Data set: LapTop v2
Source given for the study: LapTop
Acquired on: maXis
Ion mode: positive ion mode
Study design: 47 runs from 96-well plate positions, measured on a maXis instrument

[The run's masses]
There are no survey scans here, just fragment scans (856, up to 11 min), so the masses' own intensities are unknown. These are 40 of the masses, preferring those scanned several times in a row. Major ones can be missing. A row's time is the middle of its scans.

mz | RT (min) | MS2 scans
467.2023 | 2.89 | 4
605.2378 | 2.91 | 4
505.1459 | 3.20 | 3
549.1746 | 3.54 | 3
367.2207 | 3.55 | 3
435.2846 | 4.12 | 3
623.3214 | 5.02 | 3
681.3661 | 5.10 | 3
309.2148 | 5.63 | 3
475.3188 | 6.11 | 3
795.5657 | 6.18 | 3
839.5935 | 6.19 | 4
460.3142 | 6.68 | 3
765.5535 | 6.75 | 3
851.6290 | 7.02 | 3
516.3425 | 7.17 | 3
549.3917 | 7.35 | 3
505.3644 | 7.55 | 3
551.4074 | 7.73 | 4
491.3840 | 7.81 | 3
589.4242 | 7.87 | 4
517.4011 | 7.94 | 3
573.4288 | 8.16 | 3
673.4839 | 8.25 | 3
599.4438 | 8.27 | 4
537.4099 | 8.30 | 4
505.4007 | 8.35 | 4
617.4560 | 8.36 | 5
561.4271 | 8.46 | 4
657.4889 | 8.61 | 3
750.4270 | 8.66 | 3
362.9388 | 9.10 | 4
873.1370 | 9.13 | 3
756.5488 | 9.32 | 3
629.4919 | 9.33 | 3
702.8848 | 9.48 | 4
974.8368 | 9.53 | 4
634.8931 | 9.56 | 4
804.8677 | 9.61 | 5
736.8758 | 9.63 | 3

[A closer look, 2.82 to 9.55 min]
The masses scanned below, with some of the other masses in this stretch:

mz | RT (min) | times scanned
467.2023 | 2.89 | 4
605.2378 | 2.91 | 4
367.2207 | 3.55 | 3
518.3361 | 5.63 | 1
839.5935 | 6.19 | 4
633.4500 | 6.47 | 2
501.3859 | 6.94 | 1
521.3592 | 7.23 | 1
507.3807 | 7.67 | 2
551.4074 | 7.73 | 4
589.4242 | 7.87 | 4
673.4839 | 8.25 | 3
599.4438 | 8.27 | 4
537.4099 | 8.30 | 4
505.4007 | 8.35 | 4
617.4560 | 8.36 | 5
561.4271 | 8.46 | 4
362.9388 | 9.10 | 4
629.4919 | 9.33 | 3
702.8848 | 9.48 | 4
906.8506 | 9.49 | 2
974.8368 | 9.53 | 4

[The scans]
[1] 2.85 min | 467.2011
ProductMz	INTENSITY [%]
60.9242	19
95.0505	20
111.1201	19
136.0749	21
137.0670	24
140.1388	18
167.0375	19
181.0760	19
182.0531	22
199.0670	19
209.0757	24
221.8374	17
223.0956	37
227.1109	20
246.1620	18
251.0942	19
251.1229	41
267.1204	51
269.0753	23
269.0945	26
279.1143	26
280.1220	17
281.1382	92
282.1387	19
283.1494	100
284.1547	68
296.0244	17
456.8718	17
Ion formula probably C25H32NaO7+. Another ion of the same compound would help confirm this.

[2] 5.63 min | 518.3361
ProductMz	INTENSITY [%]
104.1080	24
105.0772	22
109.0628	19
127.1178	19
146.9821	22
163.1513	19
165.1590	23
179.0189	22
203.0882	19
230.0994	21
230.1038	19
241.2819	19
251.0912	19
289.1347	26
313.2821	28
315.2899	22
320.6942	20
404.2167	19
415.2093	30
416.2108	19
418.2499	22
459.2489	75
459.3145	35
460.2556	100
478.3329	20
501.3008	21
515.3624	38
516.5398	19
Ion formula probably C23H52NO9S+. This spectrum alone may not be enough to confirm it.

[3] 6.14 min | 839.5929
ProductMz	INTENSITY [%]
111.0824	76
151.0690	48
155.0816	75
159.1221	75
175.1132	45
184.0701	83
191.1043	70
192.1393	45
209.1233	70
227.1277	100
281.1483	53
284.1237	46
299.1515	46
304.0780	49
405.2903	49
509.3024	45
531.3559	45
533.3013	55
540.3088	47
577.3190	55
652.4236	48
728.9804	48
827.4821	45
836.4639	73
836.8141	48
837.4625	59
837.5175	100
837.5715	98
Ion formula probably C46H84N2O9P+.

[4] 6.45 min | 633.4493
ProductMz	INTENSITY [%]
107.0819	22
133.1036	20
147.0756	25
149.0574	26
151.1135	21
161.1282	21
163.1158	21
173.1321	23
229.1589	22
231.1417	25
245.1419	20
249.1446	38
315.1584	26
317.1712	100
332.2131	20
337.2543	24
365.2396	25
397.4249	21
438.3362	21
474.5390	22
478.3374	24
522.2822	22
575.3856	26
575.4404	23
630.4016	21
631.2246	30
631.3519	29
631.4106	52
Ion formula probably C34H66O8P+. Another ion of the same compound would help confirm this.

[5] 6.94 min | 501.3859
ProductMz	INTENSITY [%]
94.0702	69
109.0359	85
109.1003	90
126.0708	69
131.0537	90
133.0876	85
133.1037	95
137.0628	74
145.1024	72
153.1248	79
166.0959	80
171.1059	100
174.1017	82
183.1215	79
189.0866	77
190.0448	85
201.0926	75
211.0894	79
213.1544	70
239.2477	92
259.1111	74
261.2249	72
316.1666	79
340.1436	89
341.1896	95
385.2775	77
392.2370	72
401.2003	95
Ion formula probably C32H51O4+. What was isolated is the M+2 isotope of that ion.

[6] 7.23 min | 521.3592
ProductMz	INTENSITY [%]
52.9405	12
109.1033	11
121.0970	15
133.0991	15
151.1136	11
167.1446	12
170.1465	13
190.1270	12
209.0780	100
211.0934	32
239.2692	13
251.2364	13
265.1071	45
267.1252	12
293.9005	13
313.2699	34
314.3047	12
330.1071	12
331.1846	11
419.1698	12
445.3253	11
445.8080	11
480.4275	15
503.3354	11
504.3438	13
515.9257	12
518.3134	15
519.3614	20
Ion formula probably C32H50NaO4+. Another ion of the same compound would help confirm this.

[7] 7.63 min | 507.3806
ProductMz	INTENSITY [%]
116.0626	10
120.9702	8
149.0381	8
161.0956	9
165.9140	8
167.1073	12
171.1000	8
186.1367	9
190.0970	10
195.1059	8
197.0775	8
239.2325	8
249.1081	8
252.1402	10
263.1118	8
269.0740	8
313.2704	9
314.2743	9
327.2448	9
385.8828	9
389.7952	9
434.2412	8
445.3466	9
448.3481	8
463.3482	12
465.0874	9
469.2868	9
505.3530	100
Ion formula probably C27H56O6P+. Another ion of the same compound would help confirm this. Much of the strong signal is not assigned to this ion.

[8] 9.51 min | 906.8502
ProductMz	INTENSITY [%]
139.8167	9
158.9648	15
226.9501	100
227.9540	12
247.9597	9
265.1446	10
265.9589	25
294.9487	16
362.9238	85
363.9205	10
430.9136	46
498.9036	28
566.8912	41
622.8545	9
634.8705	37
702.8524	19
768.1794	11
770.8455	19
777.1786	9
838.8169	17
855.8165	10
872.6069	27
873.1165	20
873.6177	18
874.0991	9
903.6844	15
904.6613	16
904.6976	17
Ion formula probably C57H112NO6+. Much of the strong signal is not assigned to this ion.

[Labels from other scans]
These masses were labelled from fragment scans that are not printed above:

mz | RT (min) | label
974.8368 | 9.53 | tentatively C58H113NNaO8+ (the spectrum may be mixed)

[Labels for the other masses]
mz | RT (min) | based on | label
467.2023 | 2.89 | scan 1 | tentatively C25H32NaO7+
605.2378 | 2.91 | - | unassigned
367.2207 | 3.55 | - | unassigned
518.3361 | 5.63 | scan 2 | tentatively C23H52NO9S+
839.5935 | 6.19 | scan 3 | tentatively C46H84N2O9P+
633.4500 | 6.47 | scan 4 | tentatively C34H66O8P+
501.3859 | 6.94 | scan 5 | perhaps an isotope peak of C32H51O4+
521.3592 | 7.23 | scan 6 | tentatively C32H50NaO4+
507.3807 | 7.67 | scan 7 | tentatively C27H56O6P+ (the spectrum may be mixed)
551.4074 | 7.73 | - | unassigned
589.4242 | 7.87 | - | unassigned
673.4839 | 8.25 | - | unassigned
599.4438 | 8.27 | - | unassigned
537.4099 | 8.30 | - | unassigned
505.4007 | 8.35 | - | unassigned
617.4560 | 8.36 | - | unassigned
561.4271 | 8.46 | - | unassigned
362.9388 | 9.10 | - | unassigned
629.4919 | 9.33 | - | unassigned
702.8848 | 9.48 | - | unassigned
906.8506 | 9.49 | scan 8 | tentatively C57H112NO6+ (the spectrum may be mixed)